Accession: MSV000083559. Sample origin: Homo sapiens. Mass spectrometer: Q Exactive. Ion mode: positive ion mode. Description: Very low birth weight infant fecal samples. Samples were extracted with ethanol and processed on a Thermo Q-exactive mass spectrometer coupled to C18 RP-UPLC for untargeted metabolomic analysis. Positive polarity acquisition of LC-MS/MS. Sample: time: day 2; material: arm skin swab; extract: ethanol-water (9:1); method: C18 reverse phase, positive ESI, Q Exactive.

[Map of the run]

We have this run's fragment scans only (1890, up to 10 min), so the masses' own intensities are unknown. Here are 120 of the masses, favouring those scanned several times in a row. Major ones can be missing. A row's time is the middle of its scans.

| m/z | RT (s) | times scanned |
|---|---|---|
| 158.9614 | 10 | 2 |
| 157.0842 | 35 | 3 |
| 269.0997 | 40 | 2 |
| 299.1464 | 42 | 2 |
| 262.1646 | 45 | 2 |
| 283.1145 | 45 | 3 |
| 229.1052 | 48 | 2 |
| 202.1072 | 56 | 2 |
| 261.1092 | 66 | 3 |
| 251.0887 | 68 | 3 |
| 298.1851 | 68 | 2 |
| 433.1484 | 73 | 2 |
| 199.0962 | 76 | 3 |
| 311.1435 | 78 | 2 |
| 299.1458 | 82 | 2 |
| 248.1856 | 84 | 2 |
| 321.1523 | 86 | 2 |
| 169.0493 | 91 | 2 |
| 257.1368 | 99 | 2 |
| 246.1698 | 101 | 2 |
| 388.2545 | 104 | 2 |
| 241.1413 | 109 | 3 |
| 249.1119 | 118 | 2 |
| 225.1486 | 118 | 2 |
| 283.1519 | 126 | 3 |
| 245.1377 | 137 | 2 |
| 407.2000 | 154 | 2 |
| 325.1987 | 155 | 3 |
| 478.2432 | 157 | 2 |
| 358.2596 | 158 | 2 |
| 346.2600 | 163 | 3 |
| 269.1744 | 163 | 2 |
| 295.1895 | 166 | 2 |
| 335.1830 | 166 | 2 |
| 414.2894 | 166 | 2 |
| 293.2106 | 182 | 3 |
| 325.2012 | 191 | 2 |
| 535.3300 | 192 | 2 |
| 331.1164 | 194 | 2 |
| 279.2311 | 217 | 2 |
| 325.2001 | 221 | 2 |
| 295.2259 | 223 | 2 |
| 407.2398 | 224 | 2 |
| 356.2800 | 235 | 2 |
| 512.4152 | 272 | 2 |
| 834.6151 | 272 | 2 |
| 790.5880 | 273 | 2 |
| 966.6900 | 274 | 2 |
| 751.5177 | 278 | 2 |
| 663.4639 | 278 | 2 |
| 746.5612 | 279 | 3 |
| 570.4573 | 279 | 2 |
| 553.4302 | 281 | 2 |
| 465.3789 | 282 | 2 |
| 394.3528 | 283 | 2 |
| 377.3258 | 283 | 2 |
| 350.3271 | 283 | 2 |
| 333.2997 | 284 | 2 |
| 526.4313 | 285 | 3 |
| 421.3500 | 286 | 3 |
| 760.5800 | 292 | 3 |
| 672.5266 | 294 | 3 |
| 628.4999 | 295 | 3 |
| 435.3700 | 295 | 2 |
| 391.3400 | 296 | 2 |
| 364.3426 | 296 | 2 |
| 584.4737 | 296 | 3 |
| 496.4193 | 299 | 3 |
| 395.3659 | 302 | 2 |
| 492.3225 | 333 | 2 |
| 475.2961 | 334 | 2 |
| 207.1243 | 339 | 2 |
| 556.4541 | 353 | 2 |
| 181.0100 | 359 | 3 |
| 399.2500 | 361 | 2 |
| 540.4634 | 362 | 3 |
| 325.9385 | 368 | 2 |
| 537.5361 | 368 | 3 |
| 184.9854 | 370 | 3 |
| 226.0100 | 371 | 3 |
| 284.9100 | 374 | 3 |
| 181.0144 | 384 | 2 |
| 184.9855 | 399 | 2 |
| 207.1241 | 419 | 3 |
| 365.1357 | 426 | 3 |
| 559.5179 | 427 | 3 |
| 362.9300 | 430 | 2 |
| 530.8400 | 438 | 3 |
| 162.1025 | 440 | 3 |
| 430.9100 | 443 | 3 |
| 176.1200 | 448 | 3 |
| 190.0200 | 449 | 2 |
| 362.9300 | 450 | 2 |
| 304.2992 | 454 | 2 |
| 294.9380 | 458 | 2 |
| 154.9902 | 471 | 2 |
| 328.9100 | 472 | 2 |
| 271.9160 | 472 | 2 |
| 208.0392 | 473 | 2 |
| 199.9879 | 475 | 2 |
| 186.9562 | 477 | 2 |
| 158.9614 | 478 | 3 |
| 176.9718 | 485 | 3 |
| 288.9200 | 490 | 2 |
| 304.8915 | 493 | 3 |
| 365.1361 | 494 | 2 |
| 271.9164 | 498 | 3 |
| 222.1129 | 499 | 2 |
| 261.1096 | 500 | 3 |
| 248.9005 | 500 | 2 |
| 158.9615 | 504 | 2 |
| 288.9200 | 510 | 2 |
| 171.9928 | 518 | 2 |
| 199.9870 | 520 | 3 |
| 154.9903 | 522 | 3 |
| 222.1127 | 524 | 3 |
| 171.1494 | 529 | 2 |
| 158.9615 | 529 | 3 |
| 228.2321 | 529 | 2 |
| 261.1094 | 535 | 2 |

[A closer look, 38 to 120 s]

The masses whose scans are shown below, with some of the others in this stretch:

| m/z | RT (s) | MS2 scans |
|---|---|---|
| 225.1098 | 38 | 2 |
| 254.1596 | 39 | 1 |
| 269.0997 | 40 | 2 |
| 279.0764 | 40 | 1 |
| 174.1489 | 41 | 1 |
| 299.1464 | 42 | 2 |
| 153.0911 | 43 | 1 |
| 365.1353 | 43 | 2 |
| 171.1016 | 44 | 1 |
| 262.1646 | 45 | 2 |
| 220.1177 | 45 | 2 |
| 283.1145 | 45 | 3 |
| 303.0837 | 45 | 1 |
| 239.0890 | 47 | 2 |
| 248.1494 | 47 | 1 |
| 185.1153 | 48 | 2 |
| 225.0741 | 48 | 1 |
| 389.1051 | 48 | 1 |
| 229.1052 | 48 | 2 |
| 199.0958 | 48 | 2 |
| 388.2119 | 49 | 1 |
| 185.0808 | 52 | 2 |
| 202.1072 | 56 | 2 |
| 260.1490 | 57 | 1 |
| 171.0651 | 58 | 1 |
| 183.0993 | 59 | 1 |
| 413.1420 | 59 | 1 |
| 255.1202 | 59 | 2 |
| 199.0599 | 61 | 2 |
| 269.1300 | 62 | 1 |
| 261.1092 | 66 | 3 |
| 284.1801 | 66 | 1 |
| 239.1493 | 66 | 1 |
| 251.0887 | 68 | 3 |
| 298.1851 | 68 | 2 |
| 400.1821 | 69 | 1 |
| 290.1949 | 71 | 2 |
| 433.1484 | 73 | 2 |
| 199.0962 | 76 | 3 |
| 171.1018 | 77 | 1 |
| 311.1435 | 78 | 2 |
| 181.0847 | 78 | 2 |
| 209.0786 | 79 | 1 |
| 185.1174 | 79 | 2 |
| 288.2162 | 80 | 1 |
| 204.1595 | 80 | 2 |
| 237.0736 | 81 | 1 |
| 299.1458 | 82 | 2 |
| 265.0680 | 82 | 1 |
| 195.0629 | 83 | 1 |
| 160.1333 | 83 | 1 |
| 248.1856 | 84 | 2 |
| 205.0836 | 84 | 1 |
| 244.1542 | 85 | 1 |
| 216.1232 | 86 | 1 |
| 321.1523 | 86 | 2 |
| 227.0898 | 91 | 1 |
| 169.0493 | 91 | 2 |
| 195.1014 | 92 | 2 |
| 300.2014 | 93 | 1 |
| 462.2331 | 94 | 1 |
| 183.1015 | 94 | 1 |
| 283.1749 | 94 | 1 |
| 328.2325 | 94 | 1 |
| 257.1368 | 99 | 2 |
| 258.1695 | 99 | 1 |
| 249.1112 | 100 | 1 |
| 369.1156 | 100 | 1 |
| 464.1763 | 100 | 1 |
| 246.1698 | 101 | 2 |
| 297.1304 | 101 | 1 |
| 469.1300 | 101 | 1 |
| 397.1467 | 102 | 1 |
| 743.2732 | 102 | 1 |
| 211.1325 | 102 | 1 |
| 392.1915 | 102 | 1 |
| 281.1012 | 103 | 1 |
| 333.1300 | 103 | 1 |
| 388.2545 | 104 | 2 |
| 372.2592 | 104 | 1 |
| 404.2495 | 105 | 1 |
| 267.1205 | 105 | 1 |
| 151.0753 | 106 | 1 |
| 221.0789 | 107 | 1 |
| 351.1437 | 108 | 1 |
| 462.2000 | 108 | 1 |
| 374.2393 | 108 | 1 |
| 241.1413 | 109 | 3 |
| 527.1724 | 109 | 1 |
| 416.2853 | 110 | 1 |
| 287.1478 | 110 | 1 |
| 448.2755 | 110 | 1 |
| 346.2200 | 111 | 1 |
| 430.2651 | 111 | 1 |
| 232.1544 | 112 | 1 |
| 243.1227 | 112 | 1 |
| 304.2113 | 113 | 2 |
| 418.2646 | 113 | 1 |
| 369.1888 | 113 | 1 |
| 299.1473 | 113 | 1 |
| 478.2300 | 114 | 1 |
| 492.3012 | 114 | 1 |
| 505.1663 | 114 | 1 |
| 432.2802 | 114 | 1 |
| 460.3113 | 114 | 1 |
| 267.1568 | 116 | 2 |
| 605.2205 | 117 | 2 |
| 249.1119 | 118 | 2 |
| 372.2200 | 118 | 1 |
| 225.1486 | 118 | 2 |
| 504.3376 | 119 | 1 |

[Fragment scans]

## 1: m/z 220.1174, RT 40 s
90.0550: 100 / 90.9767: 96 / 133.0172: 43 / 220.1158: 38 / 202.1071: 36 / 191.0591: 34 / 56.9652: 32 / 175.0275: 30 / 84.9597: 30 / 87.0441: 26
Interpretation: Likely pantothenic acid, CC(C)(CO)C(O)C(=O)NCCC(=O)O or a close isomer (C9H17NO5, [M+H]+).

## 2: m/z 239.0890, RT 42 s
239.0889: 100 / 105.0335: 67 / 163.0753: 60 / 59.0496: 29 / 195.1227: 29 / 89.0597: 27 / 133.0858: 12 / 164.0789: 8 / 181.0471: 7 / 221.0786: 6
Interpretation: Best ion formula, uncertain: C10H16NaO5+. This scan alone may not settle the call.
Peak formulas, by exact mass:
239.0889 C10H16NaO5+ (precursor)
221.0786 C10H14NaO4+
181.0471 C7H10NaO4+
163.0753 C10H11O2+
133.0858 C6H13O3+
105.0335 C7H5O+
89.0597 C4H9O2+
59.0496 C3H7O+

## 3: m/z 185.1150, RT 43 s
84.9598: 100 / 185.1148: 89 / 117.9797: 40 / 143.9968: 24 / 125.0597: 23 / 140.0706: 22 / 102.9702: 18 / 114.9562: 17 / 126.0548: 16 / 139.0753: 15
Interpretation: No annotation.

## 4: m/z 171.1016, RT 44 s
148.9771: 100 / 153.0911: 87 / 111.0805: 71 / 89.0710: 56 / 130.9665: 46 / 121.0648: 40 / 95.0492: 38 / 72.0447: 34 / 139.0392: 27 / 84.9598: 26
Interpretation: Likely formula C9H14O3 ([M+H]+, ion C9H15O3+).
Peak formulas, by exact mass:
153.0911 C9H13O2+
121.0648 C8H9O+
111.0805 C7H11O+
95.0492 C6H7O+

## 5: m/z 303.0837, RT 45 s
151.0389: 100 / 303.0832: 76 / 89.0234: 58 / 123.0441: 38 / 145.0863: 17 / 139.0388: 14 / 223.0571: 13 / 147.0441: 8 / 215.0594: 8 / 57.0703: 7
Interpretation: Ion formula C14H16NaO6+; adduct and structure open. This ion alone may not settle the call.
Peak formulas, by exact mass:
303.0832 C14H16NaO6+ (precursor)
223.0571 C9H12NaO5+
151.0389 C8H7O3+
147.0441 C9H7O2+
145.0863 C7H13O3+
139.0388 C7H7O3+
123.0441 C7H7O2+
89.0234 C3H5O3+
57.0703 C4H9+

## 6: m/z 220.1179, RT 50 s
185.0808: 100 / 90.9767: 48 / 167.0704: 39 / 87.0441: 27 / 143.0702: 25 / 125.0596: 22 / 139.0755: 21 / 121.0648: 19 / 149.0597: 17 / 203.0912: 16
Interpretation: Likely formula C9H14O5 ([M+NH4]+, ion C9H18NO5+).
Candidates for C9H14O5 [M+NH4]+, with the chance of each:
0.04 3-hydroxy-4-(6-oxooxan-2-yl)butanoic acid, O=C(O)CC(O)CC1CCCC(=O)O1
0.04 4-oxononanedioic acid, O=C(O)CCCCC(=O)CCC(=O)O
0.03 O=C(O)CCC1CCC(CC(=O)O)O1 (in silico)
0.89 none of these
Peak formulas, by exact mass:
203.0912 C9H15O5+
185.0808 C9H13O4+
167.0704 C9H11O3+
149.0597 C9H9O2+
143.0702 C7H11O3+
139.0755 C8H11O2+
125.0596 C7H9O2+
121.0648 C8H9O+
87.0441 C4H7O2+

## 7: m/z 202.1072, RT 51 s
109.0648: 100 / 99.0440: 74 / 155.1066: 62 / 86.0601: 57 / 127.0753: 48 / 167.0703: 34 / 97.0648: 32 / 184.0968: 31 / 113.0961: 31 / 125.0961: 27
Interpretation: Ion formula C9H16NO4+; adduct and structure open.
Peak formulas, by exact mass:
184.0968 C9H14NO3+
167.0703 C9H11O3+
127.0753 C7H11O2+
125.0961 C8H13O+
113.0961 C7H13O+
109.0648 C7H9O+
99.0440 C5H7O2+
97.0648 C6H9O+
86.0601 C4H8NO+

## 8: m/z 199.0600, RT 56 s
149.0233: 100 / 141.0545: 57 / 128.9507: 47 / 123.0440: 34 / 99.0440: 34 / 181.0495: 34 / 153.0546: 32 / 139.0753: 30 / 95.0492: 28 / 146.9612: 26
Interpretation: Likely formula C9H10O5 ([M+H]+, ion C9H11O5+).
Peak formulas, by exact mass:
181.0495 C9H9O4+
153.0546 C8H9O3+
149.0233 C8H5O3+
141.0545 C7H9O3+
123.0440 C7H7O2+
99.0440 C5H7O2+
95.0492 C6H7O+

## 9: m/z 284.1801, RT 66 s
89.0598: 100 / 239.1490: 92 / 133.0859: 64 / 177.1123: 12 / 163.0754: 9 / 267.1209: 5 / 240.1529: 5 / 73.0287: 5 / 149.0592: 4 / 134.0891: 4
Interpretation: [M+H]+ of C12H26O7; best candidate, uncertain: Hexaethylene glycol, OCCOCCOCCOCCOCCOCCO. What was isolated is the M+1 isotope of that ion.

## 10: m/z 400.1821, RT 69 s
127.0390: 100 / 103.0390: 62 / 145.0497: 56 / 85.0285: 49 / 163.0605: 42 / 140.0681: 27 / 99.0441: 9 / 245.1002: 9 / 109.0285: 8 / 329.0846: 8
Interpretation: Likely formula C15H26O11 ([M+NH4]+, ion C15H30NO11+).
Candidates for C15H26O11 [M+NH4]+, with the chance of each:
0.06 C=CCOC1OC(CO)C(OC2OC(CO)C(O)C(O)C2O)C(O)C1O
0.05 CC(CO)OC1OC(COC(=O)CC(C)(O)CC(=O)O)C(O)C(O)C1O (in silico)
0.05 C=CCOC1OC(COC2OC(CO)C(O)C(O)C2O)C(O)C(O)C1O
0.84 none of these
Peak formulas, by exact mass:
163.0605 C6H11O5+
145.0497 C6H9O4+
127.0390 C6H7O3+
109.0285 C6H5O2+
103.0390 C4H7O3+
99.0441 C5H7O2+
85.0285 C4H5O2+

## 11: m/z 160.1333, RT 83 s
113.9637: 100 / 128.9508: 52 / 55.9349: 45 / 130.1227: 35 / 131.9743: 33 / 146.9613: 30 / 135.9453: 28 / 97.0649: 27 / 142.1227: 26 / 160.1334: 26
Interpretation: Ion formula C8H18NO2+; adduct and structure open. Much of the strong signal is not assigned to this ion.

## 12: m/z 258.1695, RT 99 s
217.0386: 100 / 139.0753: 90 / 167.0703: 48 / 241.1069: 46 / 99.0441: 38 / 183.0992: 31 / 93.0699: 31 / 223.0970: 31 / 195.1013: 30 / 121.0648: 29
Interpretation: Likely formula C13H20O4 ([M+NH4]+, ion C13H24NO4+).
Peak formulas, by exact mass:
195.1013 C11H15O3+
139.0753 C8H11O2+
121.0648 C8H9O+
99.0441 C5H7O2+
93.0699 C7H9+

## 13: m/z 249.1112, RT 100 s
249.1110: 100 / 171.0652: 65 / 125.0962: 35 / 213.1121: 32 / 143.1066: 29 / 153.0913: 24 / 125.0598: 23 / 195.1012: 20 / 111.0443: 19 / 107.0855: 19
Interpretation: Best ion formula, uncertain: C14H17O4+. This scan alone may not settle the call.
Peak formulas, by exact mass:
249.1110 C14H17O4+ (precursor)
195.1012 C11H15O3+
171.0652 C8H11O4+
153.0913 C9H13O2+
125.0962 C8H13O+
125.0598 C7H9O2+
111.0443 C6H7O2+
107.0855 C8H11+

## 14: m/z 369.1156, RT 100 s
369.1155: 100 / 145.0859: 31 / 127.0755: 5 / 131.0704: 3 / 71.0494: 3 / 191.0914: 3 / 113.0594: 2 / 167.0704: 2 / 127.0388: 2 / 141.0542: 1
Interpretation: Likely formula C15H22O9 ([M+Na]+, ion C15H22NaO9+). This scan alone may not settle the call.
Peak formulas, by exact mass:
369.1155 C15H22NaO9+ (precursor)
191.0914 C8H15O5+
167.0704 C9H11O3+
145.0859 C7H13O3+
131.0704 C6H11O3+
127.0755 C7H11O2+
127.0388 C6H7O3+
113.0594 C6H9O2+
71.0494 C4H7O+

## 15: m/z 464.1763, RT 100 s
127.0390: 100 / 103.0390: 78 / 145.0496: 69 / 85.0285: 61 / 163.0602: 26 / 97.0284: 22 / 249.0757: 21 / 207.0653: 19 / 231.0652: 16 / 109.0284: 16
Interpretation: [M+NH4]+ of C19H26O12; a weak lead is COc1cc(OC2OC(COC(=O)CC(C)(O)CC(=O)O)C(O)C(O)C2O)ccc1O or something close to it.
Candidates for C19H26O12 [M+NH4]+, with the chance of each:
0.28 COc1cc(OC2OC(COC(=O)CC(C)(O)CC(=O)O)C(O)C(O)C2O)ccc1O
0.72 none of these
Peak formulas, by exact mass:
249.0757 C13H13O5+
231.0652 C13H11O4+
207.0653 C11H11O4+
163.0602 C6H11O5+
145.0496 C6H9O4+
127.0390 C6H7O3+
109.0284 C6H5O2+
103.0390 C4H7O3+
97.0284 C5H5O2+
85.0285 C4H5O2+

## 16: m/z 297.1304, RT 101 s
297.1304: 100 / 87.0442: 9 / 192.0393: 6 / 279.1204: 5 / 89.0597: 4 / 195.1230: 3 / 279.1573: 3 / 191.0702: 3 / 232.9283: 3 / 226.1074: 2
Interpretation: Likely formula C13H22O6 ([M+Na]+, ion C13H22NaO6+). This scan alone may not settle the call.
Peak formulas, by exact mass:
297.1304 C13H22NaO6+ (precursor)
279.1204 C13H20NaO5+
195.1230 C8H19O5+
191.0702 C11H11O3+
89.0597 C4H9O2+
87.0442 C4H7O2+

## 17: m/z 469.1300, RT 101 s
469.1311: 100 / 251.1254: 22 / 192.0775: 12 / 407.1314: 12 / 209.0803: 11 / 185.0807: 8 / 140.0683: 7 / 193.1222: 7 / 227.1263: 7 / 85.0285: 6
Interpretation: Appears at about the same time as scan 15, and the two masses fit one molecule, C19H26O12, as [M+NH4]+ there and [M+Na]+ here. So this ion is probably C19H26NaO12+.
Candidates for C19H26O12 [M+Na]+, with the chance of each:
0.43 COc1cc(OC2OC(COC(=O)CC(C)(O)CC(=O)O)C(O)C(O)C2O)ccc1O
0.57 none of these
Peak formulas, by exact mass:
469.1311 C19H26NaO12+ (precursor)
407.1314 C18H24NaO9+
251.1254 C12H20NaO4+
209.0803 C11H13O4+
193.1222 C12H17O2+
192.0775 C11H12O3+•
185.0807 C9H13O4+
85.0285 C4H5O2+

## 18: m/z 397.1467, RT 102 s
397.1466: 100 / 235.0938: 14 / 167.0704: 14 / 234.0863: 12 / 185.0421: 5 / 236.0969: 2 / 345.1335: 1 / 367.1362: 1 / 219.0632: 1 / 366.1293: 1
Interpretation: [M+Na]+ of C17H26O9; a weak lead is Dihydrosyringin, COc1cc(CCCO)cc(OC)c1OC1OC(CO)C(O)C(O)C1O or something close to it.
Candidates for C17H26O9 [M+Na]+, with the chance of each:
0.41 Dihydrosyringin, COc1cc(CCCO)cc(OC)c1OC1OC(CO)C(O)C(O)C1O
0.59 none of these
Peak formulas, by exact mass:
397.1466 C17H26NaO9+ (precursor)
367.1362 C16H24NaO8+
235.0938 C11H16NaO4+
234.0863 C11H15NaO4+•
219.0632 C10H12NaO4+
185.0421 C6H10NaO5+
167.0704 C9H11O3+

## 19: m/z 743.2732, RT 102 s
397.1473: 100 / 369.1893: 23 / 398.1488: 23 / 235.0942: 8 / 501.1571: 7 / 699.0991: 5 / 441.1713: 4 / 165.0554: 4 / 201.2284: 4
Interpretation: Ranked ion formulas (unconfirmed): C32H48NaO18+ 0.42.

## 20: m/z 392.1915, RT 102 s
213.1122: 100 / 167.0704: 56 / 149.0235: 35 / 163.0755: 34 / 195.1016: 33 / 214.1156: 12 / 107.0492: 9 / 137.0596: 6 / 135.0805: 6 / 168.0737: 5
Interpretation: Comes out with scan 18, and the two masses fit one molecule, C17H26O9, as [M+Na]+ there and [M+NH4]+ here. [M+NH4]+ of C17H26O9; a weak lead is Dihydrosyringin, COc1cc(CCCO)cc(OC)c1OC1OC(CO)C(O)C(O)C1O or something close to it. Likely class: Organooxygen compounds.
Peak formulas, by exact mass:
213.1122 C11H17O4+
195.1016 C11H15O3+
167.0704 C9H11O3+
163.0755 C10H11O2+
149.0235 C8H5O3+
137.0596 C8H9O2+
135.0805 C9H11O+
107.0492 C7H7O+

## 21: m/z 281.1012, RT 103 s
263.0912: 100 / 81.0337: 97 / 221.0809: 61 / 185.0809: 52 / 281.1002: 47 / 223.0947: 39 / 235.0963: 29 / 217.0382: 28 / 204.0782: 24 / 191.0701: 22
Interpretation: Best ion formula, uncertain: C14H17O6+. This scan alone may not settle the call.
Peak formulas, by exact mass:
281.1002 C14H17O6+ (precursor)
263.0912 C14H15O5+
235.0963 C13H15O4+
221.0809 C12H13O4+
204.0782 C12H12O3+•
191.0701 C11H11O3+
185.0809 C9H13O4+
81.0337 C5H5O+

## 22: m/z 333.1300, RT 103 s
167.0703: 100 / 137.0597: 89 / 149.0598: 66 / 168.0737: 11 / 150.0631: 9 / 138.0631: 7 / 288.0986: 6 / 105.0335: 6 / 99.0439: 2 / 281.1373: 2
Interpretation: Best ion formula, uncertain: C16H22NaO6+. This ion alone may not settle the call.
Peak formulas, by exact mass:
167.0703 C9H11O3+
149.0598 C9H9O2+
137.0597 C8H9O2+
105.0335 C7H5O+

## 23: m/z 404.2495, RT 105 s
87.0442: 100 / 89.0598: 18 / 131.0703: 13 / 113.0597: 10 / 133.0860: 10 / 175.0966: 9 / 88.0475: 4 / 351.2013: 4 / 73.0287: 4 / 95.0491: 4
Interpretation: Best ion formula, uncertain: C16H38NO10+. This ion alone may not settle the call.
Peak formulas, by exact mass:
175.0966 C8H15O4+
133.0860 C6H13O3+
131.0703 C6H11O3+
113.0597 C6H9O2+
89.0598 C4H9O2+
87.0442 C4H7O2+

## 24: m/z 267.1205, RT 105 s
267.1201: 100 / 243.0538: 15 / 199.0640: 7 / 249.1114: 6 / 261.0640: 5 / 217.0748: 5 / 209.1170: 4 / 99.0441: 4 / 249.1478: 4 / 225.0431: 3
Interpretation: Best ion formula, uncertain: C12H20NaO5+. This scan alone may not settle the call.

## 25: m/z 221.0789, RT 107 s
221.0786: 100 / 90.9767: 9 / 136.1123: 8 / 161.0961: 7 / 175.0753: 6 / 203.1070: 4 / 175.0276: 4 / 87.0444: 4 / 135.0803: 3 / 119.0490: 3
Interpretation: Best ion formula, uncertain: C10H14NaO4+. This scan alone may not settle the call.

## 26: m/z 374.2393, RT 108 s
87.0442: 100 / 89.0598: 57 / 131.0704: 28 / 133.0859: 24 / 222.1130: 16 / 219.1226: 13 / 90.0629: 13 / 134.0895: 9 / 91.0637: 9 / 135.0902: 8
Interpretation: Fragments with one fitting formula: 89.0598 C4H9O2+, 87.0442 C4H7O2+. Possible markers: 89.0598 (polyethylene glycol unit).

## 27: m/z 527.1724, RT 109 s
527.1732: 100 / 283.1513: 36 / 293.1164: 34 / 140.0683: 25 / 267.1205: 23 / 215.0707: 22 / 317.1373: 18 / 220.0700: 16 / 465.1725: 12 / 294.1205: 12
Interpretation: Best ion formula, uncertain: C22H32NaO13+.
Peak formulas, by exact mass:
527.1732 C22H32NaO13+ (precursor)
465.1725 C21H30NaO10+
293.1164 C19H17O3+
283.1513 C13H24NaO5+
267.1205 C12H20NaO5+
220.0700 C10H13NaO4+•
215.0707 C13H11O3+

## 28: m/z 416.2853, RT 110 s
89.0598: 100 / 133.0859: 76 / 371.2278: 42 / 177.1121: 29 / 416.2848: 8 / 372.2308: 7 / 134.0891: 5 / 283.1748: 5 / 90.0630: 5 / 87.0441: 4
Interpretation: Likely formula C18H38O9 ([M+NH4]+, ion C18H42NO9+).
Candidates for C18H38O9 [M+NH4]+, with the chance of each:
0.41 3,6,9,12,15,18,21,24-octaoxahexacosan-1-ol, CCOCCOCCOCCOCCOCCOCCOCCOCCO
0.59 none of these
Peak formulas, by exact mass:
416.2848 C18H42NO9+ (precursor)
371.2278 C16H35O9+
283.1748 C12H27O7+
177.1121 C8H17O4+
133.0859 C6H13O3+
89.0598 C4H9O2+
87.0441 C4H7O2+

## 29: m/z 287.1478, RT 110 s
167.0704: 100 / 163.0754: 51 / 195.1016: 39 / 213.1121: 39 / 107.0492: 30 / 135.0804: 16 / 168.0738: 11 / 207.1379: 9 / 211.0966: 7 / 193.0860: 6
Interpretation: Likely formula C14H22O6 ([M+H]+, ion C14H23O6+).
Candidates for C14H22O6 [M+H]+, with the chance of each:
0.14 COc1cc(CCCO)cc(OC)c1OC(CO)CO
0.86 none of these
Peak formulas, by exact mass:
213.1121 C11H17O4+
211.0966 C11H15O4+
207.1379 C13H19O2+
195.1016 C11H15O3+
193.0860 C11H13O3+
167.0704 C9H11O3+
135.0804 C9H11O+
107.0492 C7H7O+

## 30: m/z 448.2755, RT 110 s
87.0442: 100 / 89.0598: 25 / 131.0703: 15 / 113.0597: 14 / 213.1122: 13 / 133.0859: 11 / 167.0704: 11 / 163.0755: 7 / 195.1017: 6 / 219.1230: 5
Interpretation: Best ion formula, uncertain: C18H42NO11+.
Peak formulas, by exact mass:
219.1230 C10H19O5+
213.1122 C11H17O4+
195.1017 C11H15O3+
167.0704 C9H11O3+
163.0755 C10H11O2+
133.0859 C6H13O3+
131.0703 C6H11O3+
113.0597 C6H9O2+
89.0598 C4H9O2+
87.0442 C4H7O2+

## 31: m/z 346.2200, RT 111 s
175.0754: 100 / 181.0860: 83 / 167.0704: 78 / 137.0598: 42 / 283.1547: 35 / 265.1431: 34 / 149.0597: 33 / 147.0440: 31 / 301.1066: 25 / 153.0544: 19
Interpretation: Likely calcium adduct ion: CaC12H35N4O3Na+.

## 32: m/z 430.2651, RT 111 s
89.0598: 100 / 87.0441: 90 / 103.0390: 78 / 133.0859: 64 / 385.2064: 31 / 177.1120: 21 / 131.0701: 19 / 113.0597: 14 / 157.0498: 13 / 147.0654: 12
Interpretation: Likely formula C18H36O10 ([M+NH4]+, ion C18H40NO10+).
Candidates for C18H36O10 [M+NH4]+, with the chance of each:
0.11 CCOC(=O)COCCOCCOCCOCCOCCOCCOCCO
0.06 COC(=O)CCOCCOCCOCCOCCOCCOCCOCCO
0.83 none of these
Peak formulas, by exact mass:
385.2064 C16H33O10+
177.1120 C8H17O4+
157.0498 C7H9O4+
147.0654 C6H11O4+
133.0859 C6H13O3+
131.0701 C6H11O3+
113.0597 C6H9O2+
103.0390 C4H7O3+
89.0598 C4H9O2+
87.0441 C4H7O2+

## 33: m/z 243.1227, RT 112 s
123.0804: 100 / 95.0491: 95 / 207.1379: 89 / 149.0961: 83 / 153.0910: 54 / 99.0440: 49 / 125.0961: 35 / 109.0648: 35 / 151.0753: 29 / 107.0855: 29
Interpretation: Likely formula C12H18O5 ([M+H]+, ion C12H19O5+).
Peak formulas, by exact mass:
153.0910 C9H13O2+
151.0753 C9H11O2+
149.0961 C10H13O+
125.0961 C8H13O+
123.0804 C8H11O+
109.0648 C7H9O+
107.0855 C8H11+
99.0440 C5H7O2+
95.0491 C6H7O+

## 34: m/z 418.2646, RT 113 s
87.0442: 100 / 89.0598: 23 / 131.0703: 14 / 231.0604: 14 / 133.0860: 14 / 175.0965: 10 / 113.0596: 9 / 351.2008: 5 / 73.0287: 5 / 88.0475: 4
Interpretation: [M+NH4]+ of C17H36O10; a weak lead is COC(O)COCCOCCOCCOCCOCCOCCOCCO or something close to it.
Candidates for C17H36O10 [M+NH4]+, with the chance of each:
0.17 COC(O)COCCOCCOCCOCCOCCOCCOCCO
0.83 none of these
Peak formulas, by exact mass:
351.2008 C16H31O8+
175.0965 C8H15O4+
133.0860 C6H13O3+
131.0703 C6H11O3+
113.0596 C6H9O2+
89.0598 C4H9O2+
87.0442 C4H7O2+
73.0287 C3H5O2+

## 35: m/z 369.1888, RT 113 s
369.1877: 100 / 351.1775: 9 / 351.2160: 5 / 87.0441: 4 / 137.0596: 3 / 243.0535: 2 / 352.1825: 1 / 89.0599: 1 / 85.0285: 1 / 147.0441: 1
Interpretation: Neutral losses: H2O to 351.1775. Fragments with one fitting formula: 89.0599 C4H9O2+, 87.0441 C4H7O2+, 85.0285 C4H5O2+.

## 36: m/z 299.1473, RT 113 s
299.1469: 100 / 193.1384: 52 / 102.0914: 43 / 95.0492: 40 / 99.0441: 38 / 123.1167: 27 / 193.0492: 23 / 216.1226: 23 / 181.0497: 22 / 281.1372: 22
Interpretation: Best ion formula, uncertain: C15H23O6+. This scan alone may not settle the call.
Peak formulas, by exact mass:
299.1469 C15H23O6+ (precursor)
281.1372 C15H21O5+
181.0497 C9H9O4+
123.1167 C9H15+
99.0441 C5H7O2+
95.0492 C6H7O+

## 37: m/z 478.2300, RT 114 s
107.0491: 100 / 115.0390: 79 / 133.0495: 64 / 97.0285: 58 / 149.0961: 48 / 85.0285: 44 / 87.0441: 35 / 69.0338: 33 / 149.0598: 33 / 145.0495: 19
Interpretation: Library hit: CC(CCc1ccc(O)cc1)OC1OC(COC2OCC(O)(CO)C2O)C(O)C(O)C1O; C21H32O11; [M+NH4]+. A positional isomer or stereoisomer could give the same spectrum.
Peak formulas, by exact mass:
149.0961 C10H13O+
149.0598 C9H9O2+
145.0495 C6H9O4+
133.0495 C5H9O4+
115.0390 C5H7O3+
107.0491 C7H7O+
97.0285 C5H5O2+
87.0441 C4H7O2+
85.0285 C4H5O2+
69.0338 C4H5O+

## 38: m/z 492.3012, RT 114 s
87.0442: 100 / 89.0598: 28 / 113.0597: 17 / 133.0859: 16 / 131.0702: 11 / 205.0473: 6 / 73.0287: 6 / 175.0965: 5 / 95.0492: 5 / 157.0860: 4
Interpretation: [M+NH4]+ of C20H42O12; a weak lead is OCCOCCOCCOCCOCCOOCCOCCOCCOCCOCCO or something close to it. Likely class: Organooxygen compounds.
Candidates for C20H42O12 [M+NH4]+, with the chance of each:
0.20 OCCOCCOCCOCCOCCOOCCOCCOCCOCCOCCO
0.80 none of these
Peak formulas, by exact mass:
175.0965 C8H15O4+
157.0860 C8H13O3+
133.0859 C6H13O3+
131.0702 C6H11O3+
113.0597 C6H9O2+
95.0492 C6H7O+
89.0598 C4H9O2+
87.0442 C4H7O2+
73.0287 C3H5O2+

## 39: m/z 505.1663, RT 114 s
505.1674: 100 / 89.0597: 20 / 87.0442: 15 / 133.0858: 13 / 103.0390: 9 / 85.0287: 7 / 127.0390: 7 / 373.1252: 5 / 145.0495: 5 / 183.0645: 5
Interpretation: Comes out with scan 37, and the two masses fit one molecule, C21H32O11, as [M+NH4]+ there and [M+2Na-H]+ here. Going by this scan only: Likely formula C23H30O11 ([M+Na]+, ion C23H30NaO11+). This ion alone may not settle the call.
Peak formulas, by exact mass:
505.1674 C23H30NaO11+ (precursor)
373.1252 C18H22NaO7+
183.0645 C9H11O4+
145.0495 C6H9O4+
133.0858 C6H13O3+
127.0390 C6H7O3+
103.0390 C4H7O3+
89.0597 C4H9O2+
87.0442 C4H7O2+
85.0287 C4H5O2+

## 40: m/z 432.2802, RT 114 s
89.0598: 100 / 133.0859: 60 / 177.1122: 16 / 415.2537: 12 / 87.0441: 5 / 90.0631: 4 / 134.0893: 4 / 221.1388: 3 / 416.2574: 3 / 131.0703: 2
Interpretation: Likely Nonaethylene glycol, OCCOCCOCCOCCOCCOCCOCCOCCOCCO (C18H38O10, [M+NH4]+).
Candidates for C18H38O10 [M+NH4]+, with the chance of each:
0.88 Nonaethylene glycol, OCCOCCOCCOCCOCCOCCOCCOCCOCCO
0.12 none of these
Peak formulas, by exact mass:
415.2537 C18H39O10+
177.1122 C8H17O4+
133.0859 C6H13O3+
89.0598 C4H9O2+
87.0441 C4H7O2+

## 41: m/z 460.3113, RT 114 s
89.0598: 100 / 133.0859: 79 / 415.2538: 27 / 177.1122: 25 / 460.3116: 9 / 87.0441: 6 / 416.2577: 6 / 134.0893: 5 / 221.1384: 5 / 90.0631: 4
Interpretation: [M+NH4]+ of C20H42O10; best candidate, uncertain: PEG-10EO, CCOCCOCCOCCOCCOCCOCCOCCOCCOCCO.
Candidates for C20H42O10 [M+NH4]+, with the chance of each:
0.55 PEG-10EO, CCOCCOCCOCCOCCOCCOCCOCCOCCOCCO
0.45 none of these
Peak formulas, by exact mass:
460.3116 C20H46NO10+ (precursor)
415.2538 C18H39O10+
221.1384 C10H21O5+
177.1122 C8H17O4+
133.0859 C6H13O3+
89.0598 C4H9O2+
87.0441 C4H7O2+

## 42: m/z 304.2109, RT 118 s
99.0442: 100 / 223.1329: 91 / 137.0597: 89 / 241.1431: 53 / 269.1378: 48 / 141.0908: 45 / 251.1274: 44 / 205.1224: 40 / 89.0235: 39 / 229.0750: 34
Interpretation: Likely formula C15H26O5 ([M+NH4]+, ion C15H30NO5+). This ion alone may not settle the call.
Peak formulas, by exact mass:
241.1431 C13H21O4+
223.1329 C13H19O3+
205.1224 C13H17O2+
141.0908 C8H13O2+
137.0597 C8H9O2+
99.0442 C5H7O2+
89.0235 C3H5O3+

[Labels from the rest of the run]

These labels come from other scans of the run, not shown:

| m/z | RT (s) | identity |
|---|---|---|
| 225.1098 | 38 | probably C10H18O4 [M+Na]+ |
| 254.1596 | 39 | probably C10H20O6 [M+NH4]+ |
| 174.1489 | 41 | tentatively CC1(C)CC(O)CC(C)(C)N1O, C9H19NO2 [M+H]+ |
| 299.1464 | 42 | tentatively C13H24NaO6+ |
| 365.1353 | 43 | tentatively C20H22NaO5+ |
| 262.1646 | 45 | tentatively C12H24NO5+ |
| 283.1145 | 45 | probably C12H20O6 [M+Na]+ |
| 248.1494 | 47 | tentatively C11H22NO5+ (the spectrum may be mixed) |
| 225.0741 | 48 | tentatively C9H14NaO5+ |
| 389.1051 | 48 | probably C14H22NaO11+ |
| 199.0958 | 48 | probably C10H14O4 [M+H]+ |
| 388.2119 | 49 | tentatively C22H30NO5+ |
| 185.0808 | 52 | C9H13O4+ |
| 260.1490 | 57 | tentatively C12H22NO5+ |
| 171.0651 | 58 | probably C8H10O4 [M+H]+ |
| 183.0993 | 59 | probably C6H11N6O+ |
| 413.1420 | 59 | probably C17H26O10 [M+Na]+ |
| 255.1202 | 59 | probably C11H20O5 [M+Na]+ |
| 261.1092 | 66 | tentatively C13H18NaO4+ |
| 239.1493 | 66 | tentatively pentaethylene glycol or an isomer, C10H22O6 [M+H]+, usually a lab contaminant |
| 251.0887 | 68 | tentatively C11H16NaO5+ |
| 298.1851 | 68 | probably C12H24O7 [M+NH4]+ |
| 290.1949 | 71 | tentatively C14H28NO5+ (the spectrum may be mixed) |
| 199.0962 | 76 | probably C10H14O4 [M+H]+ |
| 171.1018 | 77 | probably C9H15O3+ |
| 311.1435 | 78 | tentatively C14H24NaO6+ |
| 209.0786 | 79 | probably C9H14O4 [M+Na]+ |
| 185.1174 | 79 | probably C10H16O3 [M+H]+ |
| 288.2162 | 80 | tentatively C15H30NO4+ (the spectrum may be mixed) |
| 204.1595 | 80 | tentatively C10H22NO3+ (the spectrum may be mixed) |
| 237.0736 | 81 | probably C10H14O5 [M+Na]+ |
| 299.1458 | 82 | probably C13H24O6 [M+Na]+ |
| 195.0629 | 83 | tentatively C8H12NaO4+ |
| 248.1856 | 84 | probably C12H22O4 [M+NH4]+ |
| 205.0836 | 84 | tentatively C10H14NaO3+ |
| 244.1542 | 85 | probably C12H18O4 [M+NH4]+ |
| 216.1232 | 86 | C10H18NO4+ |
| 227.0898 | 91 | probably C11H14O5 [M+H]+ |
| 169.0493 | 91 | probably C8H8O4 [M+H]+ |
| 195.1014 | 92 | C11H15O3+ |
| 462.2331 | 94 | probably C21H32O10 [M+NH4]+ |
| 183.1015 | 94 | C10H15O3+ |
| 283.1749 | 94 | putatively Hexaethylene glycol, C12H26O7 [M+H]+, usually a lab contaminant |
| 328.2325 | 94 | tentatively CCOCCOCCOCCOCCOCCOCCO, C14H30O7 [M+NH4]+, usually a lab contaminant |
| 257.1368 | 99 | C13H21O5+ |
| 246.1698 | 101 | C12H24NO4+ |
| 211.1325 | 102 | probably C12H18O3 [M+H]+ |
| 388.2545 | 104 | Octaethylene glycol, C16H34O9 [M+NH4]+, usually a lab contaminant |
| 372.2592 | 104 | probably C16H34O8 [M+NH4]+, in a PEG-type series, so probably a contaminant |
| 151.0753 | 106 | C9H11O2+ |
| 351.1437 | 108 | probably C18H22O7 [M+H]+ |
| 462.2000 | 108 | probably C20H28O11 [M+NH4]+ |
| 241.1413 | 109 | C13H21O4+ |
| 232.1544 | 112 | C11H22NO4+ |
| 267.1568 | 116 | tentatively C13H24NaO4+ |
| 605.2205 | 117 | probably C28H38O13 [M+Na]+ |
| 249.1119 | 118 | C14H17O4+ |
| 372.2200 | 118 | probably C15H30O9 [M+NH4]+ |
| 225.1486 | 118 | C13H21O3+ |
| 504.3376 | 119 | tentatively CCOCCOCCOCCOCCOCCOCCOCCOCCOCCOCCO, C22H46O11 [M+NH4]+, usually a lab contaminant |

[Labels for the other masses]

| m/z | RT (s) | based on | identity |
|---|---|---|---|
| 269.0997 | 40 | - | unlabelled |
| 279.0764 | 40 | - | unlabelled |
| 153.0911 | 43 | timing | probably [M+H-H2O]+ of the molecule that gives 171.1016 (C9H14O3) |
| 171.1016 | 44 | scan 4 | probably C9H14O3 [M+H]+ |
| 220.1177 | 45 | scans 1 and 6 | likely pantothenic acid or an isomer, C9H17NO5 [M+H]+ |
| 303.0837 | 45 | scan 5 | probably C14H16NaO6+ |
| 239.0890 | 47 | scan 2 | tentatively C10H16NaO5+ |
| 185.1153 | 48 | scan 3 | unlabelled |
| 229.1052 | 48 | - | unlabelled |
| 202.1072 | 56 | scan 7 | C9H16NO4+ |
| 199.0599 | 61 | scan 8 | probably C9H10O5 [M+H]+ |
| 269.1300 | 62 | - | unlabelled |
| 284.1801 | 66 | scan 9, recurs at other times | perhaps an isotope peak of C12H27O7+ (perhaps background, or a peak's tail) |
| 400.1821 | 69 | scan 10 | probably C15H26O11 [M+NH4]+ |
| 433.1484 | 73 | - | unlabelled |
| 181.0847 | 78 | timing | probably [M+H-H2O]+ of the molecule that gives 199.0962 (C10H14O4) |
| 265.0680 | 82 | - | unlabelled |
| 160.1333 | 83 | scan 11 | probably C8H18NO2+ (the spectrum may be mixed) |
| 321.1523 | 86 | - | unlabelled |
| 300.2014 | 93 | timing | probably [M+NH4]+ of the molecule that gives 283.1749 (putatively Hexaethylene glycol), usually a lab contaminant |
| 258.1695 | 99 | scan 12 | probably C13H20O4 [M+NH4]+ |
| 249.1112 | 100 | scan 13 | tentatively C14H17O4+ |
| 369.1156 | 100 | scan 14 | probably C15H22O9 [M+Na]+ |
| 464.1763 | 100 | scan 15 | tentatively COc1cc(OC2OC(COC(=O)CC(C)(O)CC(=O)O)C(O)C(O)C2O)ccc1O or an isomer, C19H26O12 [M+NH4]+ |
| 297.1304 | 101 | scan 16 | probably C13H22O6 [M+Na]+ |
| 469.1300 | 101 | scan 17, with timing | probably [M+Na]+ of the molecule that gives 464.1763 (C19H26O12) |
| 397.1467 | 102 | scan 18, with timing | probably [M+Na]+ of the molecule that gives 392.1915 (tentatively Dihydrosyringin or an isomer) |
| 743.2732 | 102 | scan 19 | unlabelled |
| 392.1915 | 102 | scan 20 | tentatively Dihydrosyringin or an isomer, C17H26O9 [M+NH4]+ |
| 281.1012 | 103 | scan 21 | tentatively C14H17O6+ |
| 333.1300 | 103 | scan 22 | tentatively C16H22NaO6+ |
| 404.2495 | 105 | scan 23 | tentatively C16H38NO10+, in a PEG-type series, so probably a contaminant |
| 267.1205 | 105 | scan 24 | tentatively C12H20NaO5+ |
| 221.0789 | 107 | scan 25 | tentatively C10H14NaO4+ |
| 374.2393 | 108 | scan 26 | unlabelled |
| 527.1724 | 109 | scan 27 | tentatively C22H32NaO13+ |
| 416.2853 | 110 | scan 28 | probably C18H38O9 [M+NH4]+, in a PEG-type series, so probably a contaminant |
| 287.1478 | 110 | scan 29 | probably C14H22O6 [M+H]+ |
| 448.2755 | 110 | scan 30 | tentatively C18H42NO11+, in a PEG-type series, so probably a contaminant |
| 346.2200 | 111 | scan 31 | probably a calcium adduct ion |
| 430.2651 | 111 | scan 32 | probably C18H36O10 [M+NH4]+ |
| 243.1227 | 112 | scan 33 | probably C12H18O5 [M+H]+ |
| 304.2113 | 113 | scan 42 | probably C15H26O5 [M+NH4]+ |
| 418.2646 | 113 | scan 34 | tentatively COC(O)COCCOCCOCCOCCOCCOCCOCCO or an isomer, C17H36O10 [M+NH4]+, usually a lab contaminant |
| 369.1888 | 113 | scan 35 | unlabelled |
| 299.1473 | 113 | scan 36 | tentatively C15H23O6+ |
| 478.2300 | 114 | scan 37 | putatively CC(CCc1ccc(O)cc1)OC1OC(COC2OCC(O)(CO)C2O)C(O)C(O)C1O or an isomer, C21H32O11 [M+NH4]+ |
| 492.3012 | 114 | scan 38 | tentatively OCCOCCOCCOCCOCCOOCCOCCOCCOCCOCCO or an isomer, C20H42O12 [M+NH4]+, usually a lab contaminant |
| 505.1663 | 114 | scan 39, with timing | probably C23H30O11 [M+Na]+, though it may just be [M+2Na-H]+ of the molecule that gives 478.2300 (C21H32O11) |
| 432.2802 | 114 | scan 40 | likely Nonaethylene glycol, C18H38O10 [M+NH4]+, usually a lab contaminant |
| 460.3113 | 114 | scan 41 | tentatively PEG-10EO, C20H42O10 [M+NH4]+, usually a lab contaminant |

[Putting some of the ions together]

- At 44 s, 2 masses probably come from one molecule, C9H14O3: 171.1016 [M+H]+ and 153.0911 [M+H-H2O]+.
- At 76 s, 2 masses probably come from one molecule, C10H14O4: 199.0962 [M+H]+ and 181.0847 [M+H-H2O]+.
- At 94 s, 2 masses probably come from one molecule, putatively Hexaethylene glycol (C12H26O7), usually a lab contaminant: 283.1749 [M+H]+ and 300.2014 [M+NH4]+.
- At 100 s, 2 masses probably come from one molecule, tentatively COc1cc(OC2OC(COC(=O)CC(C)(O)CC(=O)O)C(O)C(O)C2O)ccc1O or an isomer (C19H26O12): 464.1763 [M+NH4]+ and 469.1300 [M+Na]+.
- At 102 s, 2 masses probably come from one molecule, tentatively Dihydrosyringin or an isomer (C17H26O9): 392.1915 [M+NH4]+ and 397.1467 [M+Na]+.